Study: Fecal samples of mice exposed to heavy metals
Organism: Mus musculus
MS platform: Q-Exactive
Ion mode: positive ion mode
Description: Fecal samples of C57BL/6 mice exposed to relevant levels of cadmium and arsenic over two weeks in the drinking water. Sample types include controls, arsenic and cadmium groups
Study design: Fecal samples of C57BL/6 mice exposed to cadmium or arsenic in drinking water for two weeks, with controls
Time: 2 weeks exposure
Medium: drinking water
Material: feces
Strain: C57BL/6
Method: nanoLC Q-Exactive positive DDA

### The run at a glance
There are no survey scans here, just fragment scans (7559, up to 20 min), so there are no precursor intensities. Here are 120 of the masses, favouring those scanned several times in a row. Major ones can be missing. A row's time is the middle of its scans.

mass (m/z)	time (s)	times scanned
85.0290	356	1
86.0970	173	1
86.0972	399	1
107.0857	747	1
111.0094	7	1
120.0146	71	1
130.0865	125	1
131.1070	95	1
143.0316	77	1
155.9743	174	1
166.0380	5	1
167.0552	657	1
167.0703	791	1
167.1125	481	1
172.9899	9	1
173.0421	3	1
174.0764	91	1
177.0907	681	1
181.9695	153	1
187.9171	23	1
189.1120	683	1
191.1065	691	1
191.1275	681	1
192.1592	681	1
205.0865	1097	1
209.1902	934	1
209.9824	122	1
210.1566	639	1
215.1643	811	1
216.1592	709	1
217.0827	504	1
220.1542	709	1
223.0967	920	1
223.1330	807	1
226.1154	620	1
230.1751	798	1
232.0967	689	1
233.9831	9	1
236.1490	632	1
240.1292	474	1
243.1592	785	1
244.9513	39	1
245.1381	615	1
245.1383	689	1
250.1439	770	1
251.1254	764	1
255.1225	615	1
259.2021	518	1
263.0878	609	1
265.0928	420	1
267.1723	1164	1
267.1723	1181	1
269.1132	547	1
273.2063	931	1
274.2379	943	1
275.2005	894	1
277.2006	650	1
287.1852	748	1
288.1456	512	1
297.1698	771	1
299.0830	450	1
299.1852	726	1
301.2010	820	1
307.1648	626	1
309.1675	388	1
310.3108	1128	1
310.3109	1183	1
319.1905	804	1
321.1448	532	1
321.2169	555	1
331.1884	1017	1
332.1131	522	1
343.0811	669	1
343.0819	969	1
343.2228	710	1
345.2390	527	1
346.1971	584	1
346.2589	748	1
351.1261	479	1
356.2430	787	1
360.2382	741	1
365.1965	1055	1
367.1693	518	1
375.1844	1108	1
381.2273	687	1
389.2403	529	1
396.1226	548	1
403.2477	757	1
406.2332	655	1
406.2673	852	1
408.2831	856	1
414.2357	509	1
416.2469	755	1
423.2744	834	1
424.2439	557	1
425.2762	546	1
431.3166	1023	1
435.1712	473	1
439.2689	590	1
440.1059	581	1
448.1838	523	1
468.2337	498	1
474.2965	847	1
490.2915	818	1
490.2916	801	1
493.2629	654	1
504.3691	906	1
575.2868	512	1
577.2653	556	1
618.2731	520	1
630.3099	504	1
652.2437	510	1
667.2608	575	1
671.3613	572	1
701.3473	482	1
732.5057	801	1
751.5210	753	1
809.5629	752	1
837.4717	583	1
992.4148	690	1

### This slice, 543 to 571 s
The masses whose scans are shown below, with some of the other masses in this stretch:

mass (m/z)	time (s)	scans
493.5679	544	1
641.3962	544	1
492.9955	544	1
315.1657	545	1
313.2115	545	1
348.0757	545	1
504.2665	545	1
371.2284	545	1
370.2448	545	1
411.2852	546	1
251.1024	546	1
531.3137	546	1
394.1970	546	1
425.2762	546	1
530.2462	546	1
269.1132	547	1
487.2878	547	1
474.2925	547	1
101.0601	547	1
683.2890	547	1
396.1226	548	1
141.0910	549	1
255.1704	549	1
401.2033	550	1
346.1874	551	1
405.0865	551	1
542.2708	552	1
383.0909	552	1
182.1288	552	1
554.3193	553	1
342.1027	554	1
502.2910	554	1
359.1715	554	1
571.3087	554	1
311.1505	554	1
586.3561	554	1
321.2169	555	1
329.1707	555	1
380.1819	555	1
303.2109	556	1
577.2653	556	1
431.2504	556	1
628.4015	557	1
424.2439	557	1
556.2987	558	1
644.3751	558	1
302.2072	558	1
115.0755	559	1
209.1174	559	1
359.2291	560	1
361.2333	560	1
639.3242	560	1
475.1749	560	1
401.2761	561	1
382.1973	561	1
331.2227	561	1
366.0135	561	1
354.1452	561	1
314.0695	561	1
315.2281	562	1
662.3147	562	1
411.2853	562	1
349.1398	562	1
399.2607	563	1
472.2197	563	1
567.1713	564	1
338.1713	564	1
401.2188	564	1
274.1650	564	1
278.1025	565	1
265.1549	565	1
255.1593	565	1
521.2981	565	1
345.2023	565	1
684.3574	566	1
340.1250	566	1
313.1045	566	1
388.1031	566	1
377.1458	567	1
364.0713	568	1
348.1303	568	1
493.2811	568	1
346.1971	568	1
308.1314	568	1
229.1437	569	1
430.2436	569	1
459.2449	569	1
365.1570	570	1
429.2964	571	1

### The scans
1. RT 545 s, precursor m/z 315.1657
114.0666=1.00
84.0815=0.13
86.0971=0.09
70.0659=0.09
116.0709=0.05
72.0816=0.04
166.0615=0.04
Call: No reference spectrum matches. Formula candidates: C13H23N4O5+, score 0.70. If right, neutral C13H22N4O5, [M+H]+. Assuming C13H23N4O5+: peaks explained: 166.0615 C7H8N3O2+, 114.0666 C4H8N3O+, 86.0971 C5H12N+, 84.0815 C5H10N+, 72.0816 C4H10N+, 70.0659 C4H8N+.

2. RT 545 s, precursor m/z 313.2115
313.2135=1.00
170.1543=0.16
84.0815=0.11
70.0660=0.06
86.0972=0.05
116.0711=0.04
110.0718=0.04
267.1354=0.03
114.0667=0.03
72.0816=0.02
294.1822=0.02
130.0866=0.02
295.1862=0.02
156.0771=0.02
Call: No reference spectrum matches. Formula candidates: C16H29N2O4+, score 0.15. Fragments with one fitting formula: 116.0711 C5H10NO2+, 86.0972 C5H12N+, 84.0815 C5H10N+, 72.0816 C4H10N+, 70.0660 C4H8N+. Commonly read as 86.0972 (leucine or isoleucine immonium), 84.0815 (lysine or pipecolate immonium), 70.0660 (proline immonium), though other structures fit.

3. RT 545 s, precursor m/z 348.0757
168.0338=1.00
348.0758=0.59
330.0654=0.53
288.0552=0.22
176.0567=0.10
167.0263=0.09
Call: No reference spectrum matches. Formula candidates: C13H18NO8S+, score 0.75. If right, neutral C13H17NO8S, [M+H]+. Assuming C13H18NO8S+: fragment formulas: 330.0654 C13H16NO7S+, 288.0552 C11H14NO6S+, 176.0567 C6H10NO5+, 168.0338 C4H10NO4S+. Neutral losses: H2O to 330.0654, C2H4O2 to 288.0552.

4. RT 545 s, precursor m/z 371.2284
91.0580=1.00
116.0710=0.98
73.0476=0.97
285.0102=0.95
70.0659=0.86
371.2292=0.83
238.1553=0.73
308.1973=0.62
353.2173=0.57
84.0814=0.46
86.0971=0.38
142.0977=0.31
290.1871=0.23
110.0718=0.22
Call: Tentative composition C17H31N4O5+. A better scan would help confirm this.
Annotated peaks: 70.0659 = C4H8N+; 84.0814 = C5H10N+; 86.0971 = C5H12N+; 110.0718 = C5H8N3+; 116.0710 = C5H10NO2+; 142.0977 = C6H12N3O+; 238.1553 = C12H20N3O2+; 290.1871 = C16H24N3O2+; 308.1973 = C16H26N3O3+ (loss of CH5NO2); 371.2292 = C17H31N4O5+ (precursor)

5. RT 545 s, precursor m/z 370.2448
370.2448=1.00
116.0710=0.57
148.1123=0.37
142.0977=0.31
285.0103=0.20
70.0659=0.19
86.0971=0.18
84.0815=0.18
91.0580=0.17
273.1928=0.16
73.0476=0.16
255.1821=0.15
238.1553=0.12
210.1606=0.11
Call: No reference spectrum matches. Formula candidates: C17H32N5O4+, score 0.75. If right, neutral C17H31N5O4, [M+H]+. Assuming C17H32N5O4+: assigned product ions: 273.1928 C12H25N4O3+, 255.1821 C12H23N4O2+, 238.1553 C12H20N3O2+, 210.1606 C11H20N3O+, 148.1123 C10H14N+, 142.0977 C6H12N3O+, 116.0710 C5H10NO2+, 86.0971 C5H12N+, 84.0815 C5H10N+, 70.0659 C4H8N+.

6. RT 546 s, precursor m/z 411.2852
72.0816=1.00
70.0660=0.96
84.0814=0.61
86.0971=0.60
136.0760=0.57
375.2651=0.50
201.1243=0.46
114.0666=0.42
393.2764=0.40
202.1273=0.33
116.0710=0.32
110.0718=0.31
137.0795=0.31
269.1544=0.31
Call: Ion C22H39N2O5+, likely [M+H]+ of C22H38N2O5; structure open.
Annotated peaks: 70.0660 = C4H8N+; 72.0816 = C4H10N+; 84.0814 = C5H10N+; 86.0971 = C5H12N+; 116.0710 = C5H10NO2+; 136.0760 = C8H10NO+; 201.1243 = C9H17N2O3+; 375.2651 = C22H35N2O3+ (loss of 2 H2O); 393.2764 = C22H37N2O4+ (loss of H2O)

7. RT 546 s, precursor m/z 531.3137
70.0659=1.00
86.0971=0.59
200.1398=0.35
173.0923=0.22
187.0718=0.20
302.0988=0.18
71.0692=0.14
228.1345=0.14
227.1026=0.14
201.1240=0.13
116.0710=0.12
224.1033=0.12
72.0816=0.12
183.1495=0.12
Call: Tentative composition C23H43N6O8+. Another ion of the same compound would help confirm this.
Annotated peaks: 70.0659 = C4H8N+; 72.0816 = C4H10N+; 86.0971 = C5H12N+; 116.0710 = C5H10NO2+; 173.0923 = C7H13N2O3+; 183.1495 = C10H19N2O+; 187.0718 = C7H11N2O4+; 200.1398 = C9H18N3O2+; 201.1240 = C9H17N2O3+; 224.1033 = C10H14N3O3+; 227.1026 = C10H15N2O4+; 228.1345 = C10H18N3O3+; 302.0988 = C11H16N3O7+

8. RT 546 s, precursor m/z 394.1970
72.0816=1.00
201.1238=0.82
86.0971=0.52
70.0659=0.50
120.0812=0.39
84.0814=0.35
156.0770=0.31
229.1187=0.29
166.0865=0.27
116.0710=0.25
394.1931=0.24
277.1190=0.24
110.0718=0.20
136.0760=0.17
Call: [M+H]+ of C19H27N3O6; a weak lead is Val-Glu-Phe, CC(C)C(N)C(=O)NC(CCC(=O)O)C(=O)NC(Cc1ccccc1)C(=O)O or something close to it. Likely class: Carboxylic acids and derivatives.
Annotated peaks: 70.0659 = C4H8N+; 72.0816 = C4H10N+; 84.0814 = C5H10N+; 86.0971 = C5H12N+; 110.0718 = C5H8N3+; 116.0710 = C5H10NO2+; 120.0812 = C8H10N+; 136.0760 = C8H10NO+; 156.0770 = C6H10N3O2+; 166.0865 = C9H12NO2+; 201.1238 = C9H17N2O3+; 229.1187 = C10H17N2O4+; 277.1190 = C14H17N2O4+

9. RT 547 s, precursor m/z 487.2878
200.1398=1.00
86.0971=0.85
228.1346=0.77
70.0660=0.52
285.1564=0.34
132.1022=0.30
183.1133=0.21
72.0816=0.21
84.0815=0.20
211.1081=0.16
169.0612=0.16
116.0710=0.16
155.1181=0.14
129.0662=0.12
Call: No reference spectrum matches. Formula candidates: C21H39N6O7+, score 0.10. Fragments with one fitting formula: 169.0612 C7H9N2O3+, 129.0662 C5H9N2O2+, 116.0710 C5H10NO2+, 86.0971 C5H12N+, 84.0815 C5H10N+, 72.0816 C4H10N+, 70.0660 C4H8N+. Commonly read as 86.0971 (leucine or isoleucine immonium), 84.0815 (lysine or pipecolate immonium), 70.0660 (proline immonium), though other structures fit.

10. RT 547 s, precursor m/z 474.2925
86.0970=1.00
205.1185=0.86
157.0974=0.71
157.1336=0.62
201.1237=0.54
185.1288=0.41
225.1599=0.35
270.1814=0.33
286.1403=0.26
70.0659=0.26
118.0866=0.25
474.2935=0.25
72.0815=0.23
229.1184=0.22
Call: Ion C21H40N5O7+, likely [M+H]+ of C21H39N5O7; structure open.
Annotated peaks: 70.0659 = C4H8N+; 72.0815 = C4H10N+; 86.0970 = C5H12N+; 118.0866 = C5H12NO2+; 157.0974 = C7H13N2O2+; 157.1336 = C8H17N2O+; 185.1288 = C9H17N2O2+; 201.1237 = C9H17N2O3+; 205.1185 = C8H17N2O4+; 225.1599 = C12H21N2O2+; 229.1184 = C10H17N2O4+; 270.1814 = C13H24N3O3+; 286.1403 = C12H20N3O5+; 474.2935 = C21H40N5O7+ (precursor)

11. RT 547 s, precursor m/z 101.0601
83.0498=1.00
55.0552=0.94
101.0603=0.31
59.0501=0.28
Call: Level 3: related to the [M+H]+ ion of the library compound, Cc1cc(O)c(C)o1, with -C (-12.0000 Da). (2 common, 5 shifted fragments) Formula C5H8O2, [M+H]+. The formula is firmer than the structure.
Annotated peaks: 55.0552 = C4H7+ (loss of CH2O2); 59.0501 = C3H7O+ (loss of C2H2O); 83.0498 = C5H7O+ (loss of H2O); 101.0603 = C5H9O2+ (precursor)

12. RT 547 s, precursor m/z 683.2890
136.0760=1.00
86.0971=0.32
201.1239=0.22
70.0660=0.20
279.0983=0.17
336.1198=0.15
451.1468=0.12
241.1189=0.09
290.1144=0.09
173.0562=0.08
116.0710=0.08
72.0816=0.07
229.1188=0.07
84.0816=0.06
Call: Tentative composition C29H43N6O13+. Another ion of the same compound would help confirm this.
Annotated peaks: 70.0660 = C4H8N+; 72.0816 = C4H10N+; 84.0816 = C5H10N+; 86.0971 = C5H12N+; 116.0710 = C5H10NO2+; 136.0760 = C8H10NO+; 173.0562 = C6H9N2O4+; 201.1239 = C9H17N2O3+; 229.1188 = C10H17N2O4+; 241.1189 = C11H17N2O4+; 279.0983 = C13H15N2O5+; 290.1144 = C14H16N3O4+; 336.1198 = C15H18N3O6+

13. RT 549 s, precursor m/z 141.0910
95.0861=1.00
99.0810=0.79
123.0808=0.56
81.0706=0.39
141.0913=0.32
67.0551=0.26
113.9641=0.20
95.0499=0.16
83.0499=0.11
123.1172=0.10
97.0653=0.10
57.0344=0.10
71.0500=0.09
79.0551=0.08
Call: Ion C8H13O2+, likely [M+H]+ of C8H12O2; structure open.
Annotated peaks: 57.0344 = C3H5O+ (loss of C5H8O); 67.0551 = C5H7+ (loss of C3H6O2); 71.0500 = C4H7O+ (loss of C4H6O); 79.0551 = C6H7+ (loss of C2H6O2); 81.0706 = C6H9+ (loss of C2H4O2); 83.0499 = C5H7O+ (loss of C3H6O); 95.0499 = C6H7O+ (loss of C2H6O); 95.0861 = C7H11+ (loss of CH2O2); 97.0653 = C6H9O+ (loss of C2H4O); 99.0810 = C6H11O+ (loss of C2H2O); 123.0808 = C8H11O+ (loss of H2O); 141.0913 = C8H13O2+ (precursor)

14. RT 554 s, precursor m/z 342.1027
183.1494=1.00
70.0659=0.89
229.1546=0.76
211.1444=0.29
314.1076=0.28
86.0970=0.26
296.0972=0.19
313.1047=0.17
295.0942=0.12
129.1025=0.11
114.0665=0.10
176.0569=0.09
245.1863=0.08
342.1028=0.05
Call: Composition C15H13N6O4+; not identified further. The selected precursor is its M+1 isotope peak.

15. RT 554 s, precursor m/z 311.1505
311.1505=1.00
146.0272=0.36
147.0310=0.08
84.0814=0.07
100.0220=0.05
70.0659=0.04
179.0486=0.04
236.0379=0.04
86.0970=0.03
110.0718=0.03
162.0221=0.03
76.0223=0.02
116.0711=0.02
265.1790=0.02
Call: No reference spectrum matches. No formula scored well. Fragments with one fitting formula: 116.0711 C5H10NO2+, 86.0970 C5H12N+, 84.0814 C5H10N+, 70.0659 C4H8N+. Commonly read as 84.0814 (lysine or pipecolate immonium), though other structures fit.

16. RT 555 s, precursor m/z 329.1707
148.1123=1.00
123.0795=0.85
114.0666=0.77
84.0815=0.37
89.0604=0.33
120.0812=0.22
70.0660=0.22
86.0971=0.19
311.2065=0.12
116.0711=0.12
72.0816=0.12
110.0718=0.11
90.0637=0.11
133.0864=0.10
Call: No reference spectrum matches. No formula scored well. Fragments with one fitting formula: 148.1123 C10H14N+, 120.0812 C8H10N+, 116.0711 C5H10NO2+, 89.0604 C4H9O2+, 86.0971 C5H12N+, 84.0815 C5H10N+, 72.0816 C4H10N+, 70.0660 C4H8N+. Commonly read as 120.0812 (phenylalanine immonium), 89.0604 (polyethylene glycol unit), 86.0971 (leucine or isoleucine immonium), though other structures fit.

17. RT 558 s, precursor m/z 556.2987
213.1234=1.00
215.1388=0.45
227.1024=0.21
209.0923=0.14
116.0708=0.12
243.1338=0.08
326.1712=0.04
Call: Ion C25H42N5O9+, likely [M+H]+ of C25H41N5O9; structure open.
Annotated peaks: 116.0708 = C5H10NO2+; 209.0923 = C10H13N2O3+; 213.1234 = C10H17N2O3+; 326.1712 = C15H24N3O5+

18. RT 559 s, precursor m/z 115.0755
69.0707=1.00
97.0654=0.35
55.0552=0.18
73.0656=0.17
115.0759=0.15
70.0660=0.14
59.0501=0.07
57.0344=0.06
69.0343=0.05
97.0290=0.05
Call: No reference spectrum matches. No formula scored well. Neutral losses: H2O to 97.0654, C2H2O to 73.0656, CH2O2 to 69.0707, C2H4O2 to 55.0552. Fragments with one fitting formula: 97.0654 C6H9O+, 73.0656 C4H9O+, 70.0660 C4H8N+, 69.0707 C5H9+, 59.0501 C3H7O+, 57.0344 C3H5O+, 55.0552 C4H7+.

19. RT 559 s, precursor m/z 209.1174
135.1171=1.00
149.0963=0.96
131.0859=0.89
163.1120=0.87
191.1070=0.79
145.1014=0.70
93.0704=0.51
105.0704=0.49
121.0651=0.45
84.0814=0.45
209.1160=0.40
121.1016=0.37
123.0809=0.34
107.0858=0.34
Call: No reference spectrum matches. No formula scored well. Neutral losses: H2O to 191.1070, CH2O2 to 163.1120, C2H4O2 to 149.0963, C2H2O3 to 135.1171. Fragments with one fitting formula: 145.1014 C11H13+, 135.1171 C10H15+, 131.0859 C10H11+, 121.1016 C9H13+, 107.0858 C8H11+, 105.0704 C8H9+, 93.0704 C7H9+, 84.0814 C5H10N+. Commonly read as 84.0814 (lysine or pipecolate immonium), though other structures fit.

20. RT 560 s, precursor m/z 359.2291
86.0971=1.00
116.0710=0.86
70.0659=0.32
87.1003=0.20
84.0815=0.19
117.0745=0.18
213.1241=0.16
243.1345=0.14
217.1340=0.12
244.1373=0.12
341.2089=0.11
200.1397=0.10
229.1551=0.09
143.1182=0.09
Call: Tentative composition C16H31N4O5+.
Annotated peaks: 70.0659 = C4H8N+; 84.0815 = C5H10N+; 86.0971 = C5H12N+; 116.0710 = C5H10NO2+; 143.1182 = C7H15N2O+; 200.1397 = C9H18N3O2+; 213.1241 = C10H17N2O3+; 217.1340 = C13H17N2O+; 229.1551 = C11H21N2O3+; 243.1345 = C11H19N2O4+

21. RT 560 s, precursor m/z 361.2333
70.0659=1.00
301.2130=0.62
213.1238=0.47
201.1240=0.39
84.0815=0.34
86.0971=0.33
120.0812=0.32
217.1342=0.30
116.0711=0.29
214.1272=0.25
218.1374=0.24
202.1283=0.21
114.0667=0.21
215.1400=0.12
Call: Ion C17H33N2O6+, likely [M+H]+ of C17H32N2O6; structure open. A better scan would help confirm this.
Annotated peaks: 70.0659 = C4H8N+; 84.0815 = C5H10N+; 86.0971 = C5H12N+; 116.0711 = C5H10NO2+; 120.0812 = C8H10N+; 201.1240 = C9H17N2O3+; 213.1238 = C10H17N2O3+; 215.1400 = C10H19N2O3+; 301.2130 = C15H29N2O4+ (loss of C2H4O2)

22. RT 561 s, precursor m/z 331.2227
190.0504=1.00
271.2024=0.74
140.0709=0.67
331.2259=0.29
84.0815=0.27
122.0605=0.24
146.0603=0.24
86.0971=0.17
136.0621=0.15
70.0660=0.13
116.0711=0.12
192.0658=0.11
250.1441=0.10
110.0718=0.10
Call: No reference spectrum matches. No formula scored well. Neutral losses: C2H4O2 to 271.2024. Fragments with one fitting formula: 116.0711 C5H10NO2+, 86.0971 C5H12N+, 84.0815 C5H10N+, 70.0660 C4H8N+. Commonly read as 86.0971 (leucine or isoleucine immonium), 84.0815 (lysine or pipecolate immonium), though other structures fit.

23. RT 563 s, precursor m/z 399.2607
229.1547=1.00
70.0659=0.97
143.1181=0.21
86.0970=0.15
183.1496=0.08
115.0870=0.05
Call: [M+H]+ of C19H34N4O5; a weak lead is CCC(C)C(NC(=O)C1CCCN1C(=O)C(NC(=O)C(C)N)C(C)C)C(=O)O or something close to it.
Ranked candidates for C19H34N4O5 [M+H]+: CCC(C)C(NC(=O)C1CCCN1C(=O)C(NC(=O)C(C)N)C(C)C)C(=O)O: 36%; CC(C)CC(NC(=O)C1CCCN1C(=O)C(NC(=O)C(C)N)C(C)C)C(=O)O (in silico): 3%; other: 61%
Annotated peaks: 70.0659 = C4H8N+; 86.0970 = C5H12N+; 115.0870 = C5H11N2O+; 143.1181 = C7H15N2O+; 183.1496 = C10H19N2O+; 229.1547 = C11H21N2O3+

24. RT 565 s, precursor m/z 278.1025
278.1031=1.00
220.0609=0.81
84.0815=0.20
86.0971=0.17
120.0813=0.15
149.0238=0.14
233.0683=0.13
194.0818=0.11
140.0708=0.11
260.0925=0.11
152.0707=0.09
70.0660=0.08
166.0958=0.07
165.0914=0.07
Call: Composition C14H16NO5+; not identified further.
Annotated peaks: 70.0660 = C4H8N+; 84.0815 = C5H10N+; 120.0813 = C8H10N+; 140.0708 = C7H10NO2+; 149.0238 = C8H5O3+; 152.0707 = C8H10NO2+; 165.0914 = C10H13O2+; 194.0818 = C10H12NO3+ (loss of C4H4O2); 220.0609 = C11H10NO4+ (loss of C3H6O); 233.0683 = C12H11NO4+•; 260.0925 = C14H14NO4+ (loss of H2O); 278.1031 = C14H16NO5+ (precursor)

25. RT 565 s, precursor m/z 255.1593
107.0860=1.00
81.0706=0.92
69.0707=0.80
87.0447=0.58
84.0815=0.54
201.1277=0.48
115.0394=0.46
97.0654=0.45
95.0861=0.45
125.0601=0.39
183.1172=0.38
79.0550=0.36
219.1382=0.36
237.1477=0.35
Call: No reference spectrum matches. No formula scored well. Neutral losses: 2 H2O to 219.1382, 3 H2O to 201.1277. Fragments with one fitting formula: 115.0394 C5H7O3+, 107.0860 C8H11+, 97.0654 C6H9O+, 95.0861 C7H11+, 87.0447 C4H7O2+, 84.0815 C5H10N+, 81.0706 C6H9+, 79.0550 C6H7+, 69.0707 C5H9+. Commonly read as 84.0815 (lysine or pipecolate immonium), though other structures fit.

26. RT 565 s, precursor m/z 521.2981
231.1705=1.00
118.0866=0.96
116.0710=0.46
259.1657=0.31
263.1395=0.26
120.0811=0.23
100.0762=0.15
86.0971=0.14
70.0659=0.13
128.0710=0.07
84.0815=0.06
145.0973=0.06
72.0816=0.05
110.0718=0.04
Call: Composition C26H41N4O7+; not identified further. Likely class: Carboxylic acids and derivatives.
Annotated peaks: 70.0659 = C4H8N+; 72.0816 = C4H10N+; 84.0815 = C5H10N+; 86.0971 = C5H12N+; 100.0762 = C5H10NO+; 110.0718 = C5H8N3+; 116.0710 = C5H10NO2+; 118.0866 = C5H12NO2+; 120.0811 = C8H10N+; 128.0710 = C6H10NO2+; 145.0973 = C6H13N2O2+; 231.1705 = C11H23N2O3+; 259.1657 = C12H23N2O4+; 263.1395 = C14H19N2O3+

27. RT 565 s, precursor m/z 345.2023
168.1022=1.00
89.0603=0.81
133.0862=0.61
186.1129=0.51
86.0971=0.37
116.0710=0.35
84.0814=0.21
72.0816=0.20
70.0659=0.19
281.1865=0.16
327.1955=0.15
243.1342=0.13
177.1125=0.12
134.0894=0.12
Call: Ion C16H29N2O6+, likely [M+H]+ of C16H28N2O6; structure open. Likely class: Carboxylic acids and derivatives.
Annotated peaks: 70.0659 = C4H8N+; 72.0816 = C4H10N+; 84.0814 = C5H10N+; 86.0971 = C5H12N+; 89.0603 = C4H9O2+; 116.0710 = C5H10NO2+; 133.0862 = C6H13O3+; 168.1022 = C9H14NO2+; 177.1125 = C8H17O4+; 186.1129 = C9H16NO3+; 243.1342 = C11H19N2O4+; 281.1865 = C15H25N2O3+ (loss of CH2O2 + H2O)

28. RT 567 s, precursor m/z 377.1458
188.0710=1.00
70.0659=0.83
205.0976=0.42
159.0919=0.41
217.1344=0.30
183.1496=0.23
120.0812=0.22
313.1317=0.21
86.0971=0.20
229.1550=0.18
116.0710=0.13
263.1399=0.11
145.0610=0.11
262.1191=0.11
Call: [M+H]+ of C17H20N4O6; a weak lead is NC(CC(=O)O)C(=O)NCC(=O)NC(Cc1c[nH]c2ccccc12)C(=O)O or something close to it.
Ranked candidates for C17H20N4O6 [M+H]+: NC(CC(=O)O)C(=O)NCC(=O)NC(Cc1c[nH]c2ccccc12)C(=O)O: 38%; NCC(=O)NC(CC(=O)O)C(=O)NC(Cc1c[nH]c2ccccc12)C(=O)O: 11%; other: 51%
Annotated peaks: 70.0659 = C4H8N+; 86.0971 = C5H12N+; 116.0710 = C5H10NO2+; 120.0812 = C8H10N+; 145.0610 = C5H9N2O3+; 159.0919 = C10H11N2+; 188.0710 = C11H10NO2+; 205.0976 = C11H13N2O2+; 217.1344 = C13H17N2O+; 262.1191 = C13H16N3O3+; 263.1399 = C14H19N2O3+; 313.1317 = C16H17N4O3+ (loss of CH2O2 + H2O)

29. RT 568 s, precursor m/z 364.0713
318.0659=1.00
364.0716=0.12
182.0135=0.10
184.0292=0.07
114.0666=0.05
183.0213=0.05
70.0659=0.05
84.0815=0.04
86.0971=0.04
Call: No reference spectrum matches. No formula scored well. Neutral losses: CH2O2 to 318.0659.

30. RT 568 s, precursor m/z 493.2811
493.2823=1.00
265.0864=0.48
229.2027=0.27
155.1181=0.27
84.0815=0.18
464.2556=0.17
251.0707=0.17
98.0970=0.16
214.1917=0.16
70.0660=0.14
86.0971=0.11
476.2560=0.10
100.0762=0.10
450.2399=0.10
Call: [M+H]+ of C28H36N4O4; a weak lead is O=C1C2c3cc(ccc3OC2c2ccc(O)cc2)C2CC(O)=NCCCN1CCCCNCCCN2 or something close to it.
Ranked candidates for C28H36N4O4 [M+H]+: O=C1C2c3cc(ccc3OC2c2ccc(O)cc2)C2CC(O)=NCCCN1CCCCNCCCN2: 35%; O=C1CC2NCCCNCCCCN(CCCN1)C(=O)C=Cc1ccc(O)c(c1)Oc1ccc2cc1: 12%; O=C1CC2NCCCNCCCCN(CCCN1)C(=O)C1c3c(cccc32)OC1c1ccc(O)cc1: 11%; O=C1CC2NCCCCNCCCN(CCCN1)C(=O)C1c3cc2ccc3OC1c1ccc(O)cc1: 6%; other: 36%
Annotated peaks: 70.0660 = C4H8N+; 84.0815 = C5H10N+; 86.0971 = C5H12N+; 98.0970 = C6H12N+; 100.0762 = C5H10NO+; 155.1181 = C8H15N2O+; 214.1917 = C11H24N3O+; 229.2027 = C11H25N4O+; 251.0707 = C16H11O3+; 265.0864 = C17H13O3+; 450.2399 = C26H32N3O4+ (loss of C2H5N); 464.2556 = C27H34N3O4+ (loss of CH3N); 476.2560 = C28H34N3O4+ (loss of NH3); 493.2823 = C28H37N4O4+ (precursor)

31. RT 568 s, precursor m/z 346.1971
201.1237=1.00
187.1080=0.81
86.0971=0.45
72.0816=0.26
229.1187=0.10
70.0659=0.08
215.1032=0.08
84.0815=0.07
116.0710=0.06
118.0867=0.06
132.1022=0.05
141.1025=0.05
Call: [M+H]+ of C15H27N3O6; a weak lead is Asp-Leu-Val, CC(C)CC(NC(=O)C(N)CC(=O)O)C(=O)NC(C(=O)O)C(C)C or something close to it.
Ranked candidates for C15H27N3O6 [M+H]+: Asp-Leu-Val, CC(C)CC(NC(=O)C(N)CC(=O)O)C(=O)NC(C(=O)O)C(C)C: 8%; Asp-Ile-Val, CCC(C)C(NC(=O)C(N)CC(=O)O)C(=O)NC(C(=O)O)C(C)C: 7%; other: 85%
Annotated peaks: 70.0659 = C4H8N+; 72.0816 = C4H10N+; 84.0815 = C5H10N+; 86.0971 = C5H12N+; 116.0710 = C5H10NO2+; 118.0867 = C5H12NO2+; 132.1022 = C6H14NO2+; 141.1025 = C7H13N2O+; 187.1080 = C8H15N2O3+; 201.1237 = C9H17N2O3+; 215.1032 = C9H15N2O4+; 229.1187 = C10H17N2O4+

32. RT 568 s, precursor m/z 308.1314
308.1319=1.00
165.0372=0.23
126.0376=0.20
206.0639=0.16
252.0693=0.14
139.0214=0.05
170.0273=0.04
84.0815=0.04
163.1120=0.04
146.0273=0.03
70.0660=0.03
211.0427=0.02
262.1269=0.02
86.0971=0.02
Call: C16H22NO3S+ fits the precursor's mass; [M+H]+ of C16H21NO3S. Structure not assigned.
Annotated peaks: 70.0660 = C4H8N+; 84.0815 = C5H10N+; 86.0971 = C5H12N+; 126.0376 = C6H8NS+; 139.0214 = C7H7OS+; 146.0273 = C5H8NO2S+; 163.1120 = C11H15O+; 165.0372 = C9H9OS+; 170.0273 = C7H8NO2S+; 206.0639 = C11H12NOS+; 211.0427 = C10H11O3S+ (loss of C6H11N); 252.0693 = C12H14NO3S+ (loss of C4H8); 262.1269 = C15H20NOS+ (loss of CH2O2); 308.1319 = C16H22NO3S+ (precursor)

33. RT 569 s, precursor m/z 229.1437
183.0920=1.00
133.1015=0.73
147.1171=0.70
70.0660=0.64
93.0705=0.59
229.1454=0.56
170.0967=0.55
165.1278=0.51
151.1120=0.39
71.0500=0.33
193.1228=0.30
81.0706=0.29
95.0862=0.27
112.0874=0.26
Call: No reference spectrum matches. No formula scored well. Neutral losses: 2 H2O to 193.1228, CH2O2 + H2O to 165.1278. Fragments with one fitting formula: 170.0967 C12H12N+, 95.0862 C7H11+, 93.0705 C7H9+, 81.0706 C6H9+, 71.0500 C4H7O+, 70.0660 C4H8N+. Commonly read as 70.0660 (proline immonium), though other structures fit.

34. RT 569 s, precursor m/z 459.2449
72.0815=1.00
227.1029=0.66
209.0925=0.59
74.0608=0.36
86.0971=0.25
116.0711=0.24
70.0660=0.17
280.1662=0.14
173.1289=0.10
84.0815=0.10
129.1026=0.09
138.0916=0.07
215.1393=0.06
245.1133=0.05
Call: Ion C20H35N4O8+, likely [M+H]+ of C20H34N4O8; structure open.
Ranked candidates for C20H34N4O8 [M+H]+: CC(=O)NC(C(=O)NC(C(=O)NC(C(=O)N1CCCC1C(=O)O)C(C)C)C(C)O)C(C)O (in silico): 18%; other: 82%
Annotated peaks: 70.0660 = C4H8N+; 72.0815 = C4H10N+; 74.0608 = C3H8NO+; 84.0815 = C5H10N+; 86.0971 = C5H12N+; 116.0711 = C5H10NO2+; 129.1026 = C6H13N2O+; 138.0916 = C8H12NO+; 173.1289 = C8H17N2O2+; 209.0925 = C10H13N2O3+; 215.1393 = C10H19N2O3+; 227.1029 = C10H15N2O4+; 245.1133 = C10H17N2O5+; 280.1662 = C14H22N3O3+

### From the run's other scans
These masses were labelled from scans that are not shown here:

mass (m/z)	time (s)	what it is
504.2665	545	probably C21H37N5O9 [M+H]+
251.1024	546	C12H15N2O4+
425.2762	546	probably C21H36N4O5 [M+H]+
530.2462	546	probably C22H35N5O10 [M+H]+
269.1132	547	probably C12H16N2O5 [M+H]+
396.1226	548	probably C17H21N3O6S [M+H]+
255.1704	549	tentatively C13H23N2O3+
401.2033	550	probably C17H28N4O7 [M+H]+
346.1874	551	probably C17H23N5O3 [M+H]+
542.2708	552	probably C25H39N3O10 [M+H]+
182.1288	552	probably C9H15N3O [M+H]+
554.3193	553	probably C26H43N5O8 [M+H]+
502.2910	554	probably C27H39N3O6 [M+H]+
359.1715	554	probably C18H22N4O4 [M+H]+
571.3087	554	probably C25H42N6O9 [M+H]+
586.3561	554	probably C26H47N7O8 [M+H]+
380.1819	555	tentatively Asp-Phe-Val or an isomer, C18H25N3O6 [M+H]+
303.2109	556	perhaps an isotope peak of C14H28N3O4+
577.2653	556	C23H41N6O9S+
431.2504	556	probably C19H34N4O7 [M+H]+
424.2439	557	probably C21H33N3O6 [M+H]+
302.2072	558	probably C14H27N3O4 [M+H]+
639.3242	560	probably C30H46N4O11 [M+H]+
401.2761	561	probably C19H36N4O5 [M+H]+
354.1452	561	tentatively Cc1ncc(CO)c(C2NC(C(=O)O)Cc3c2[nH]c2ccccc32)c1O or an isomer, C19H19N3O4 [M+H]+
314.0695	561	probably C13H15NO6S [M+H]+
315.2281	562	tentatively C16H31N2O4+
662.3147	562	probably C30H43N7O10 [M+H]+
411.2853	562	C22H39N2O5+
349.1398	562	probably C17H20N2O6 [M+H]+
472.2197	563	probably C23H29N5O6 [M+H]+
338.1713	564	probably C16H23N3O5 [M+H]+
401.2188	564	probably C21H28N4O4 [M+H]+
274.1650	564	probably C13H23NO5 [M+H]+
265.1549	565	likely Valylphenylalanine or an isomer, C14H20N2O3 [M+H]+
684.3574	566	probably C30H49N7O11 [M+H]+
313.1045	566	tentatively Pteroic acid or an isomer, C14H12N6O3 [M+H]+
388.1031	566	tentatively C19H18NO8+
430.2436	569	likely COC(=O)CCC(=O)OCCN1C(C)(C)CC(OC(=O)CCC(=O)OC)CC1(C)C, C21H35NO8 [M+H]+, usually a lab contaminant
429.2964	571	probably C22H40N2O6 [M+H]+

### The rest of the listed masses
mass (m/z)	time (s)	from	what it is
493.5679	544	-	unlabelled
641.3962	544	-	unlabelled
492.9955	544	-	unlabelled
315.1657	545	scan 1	unlabelled
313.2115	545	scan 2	unlabelled
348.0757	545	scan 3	unlabelled
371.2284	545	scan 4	tentatively C17H31N4O5+
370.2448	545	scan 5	unlabelled
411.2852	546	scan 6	probably C22H38N2O5 [M+H]+
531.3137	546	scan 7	tentatively C23H43N6O8+
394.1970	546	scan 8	tentatively Val-Glu-Phe or an isomer, C19H27N3O6 [M+H]+
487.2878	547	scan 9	unlabelled
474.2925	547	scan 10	probably C21H39N5O7 [M+H]+
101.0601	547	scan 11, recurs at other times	probably C5H8O2 [M+H]+ (perhaps background, or a peak's tail)
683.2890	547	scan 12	tentatively C29H43N6O13+
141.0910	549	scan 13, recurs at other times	probably C8H12O2 [M+H]+ (perhaps background, or a peak's tail)
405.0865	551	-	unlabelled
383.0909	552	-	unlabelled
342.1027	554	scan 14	perhaps an isotope peak of C15H13N6O4+
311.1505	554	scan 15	unlabelled
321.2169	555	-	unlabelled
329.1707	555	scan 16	unlabelled
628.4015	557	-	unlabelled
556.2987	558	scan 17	probably C25H41N5O9 [M+H]+
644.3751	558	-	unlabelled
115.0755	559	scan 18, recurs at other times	unlabelled (perhaps background, or a peak's tail)
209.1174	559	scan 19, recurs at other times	unlabelled (perhaps background, or a peak's tail)
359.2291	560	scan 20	tentatively C16H31N4O5+
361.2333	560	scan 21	probably C17H32N2O6 [M+H]+
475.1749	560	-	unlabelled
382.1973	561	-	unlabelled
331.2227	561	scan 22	unlabelled
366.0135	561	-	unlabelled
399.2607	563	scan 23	tentatively CCC(C)C(NC(=O)C1CCCN1C(=O)C(NC(=O)C(C)N)C(C)C)C(=O)O or an isomer, C19H34N4O5 [M+H]+
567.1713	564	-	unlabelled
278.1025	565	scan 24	C14H16NO5+
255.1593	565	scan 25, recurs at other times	unlabelled (perhaps background, or a peak's tail)
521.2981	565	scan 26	C26H41N4O7+
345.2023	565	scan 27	probably C16H28N2O6 [M+H]+
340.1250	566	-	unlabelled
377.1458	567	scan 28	tentatively NC(CC(=O)O)C(=O)NCC(=O)NC(Cc1c[nH]c2ccccc12)C(=O)O or an isomer, C17H20N4O6 [M+H]+
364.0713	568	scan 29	unlabelled
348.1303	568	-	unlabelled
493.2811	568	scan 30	tentatively O=C1C2c3cc(ccc3OC2c2ccc(O)cc2)C2CC(O)=NCCCN1CCCCNCCCN2 or an isomer, C28H36N4O4 [M+H]+
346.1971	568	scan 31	tentatively Asp-Leu-Val or an isomer, C15H27N3O6 [M+H]+
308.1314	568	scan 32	probably C16H21NO3S [M+H]+
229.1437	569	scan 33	unlabelled
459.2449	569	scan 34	probably C20H34N4O8 [M+H]+
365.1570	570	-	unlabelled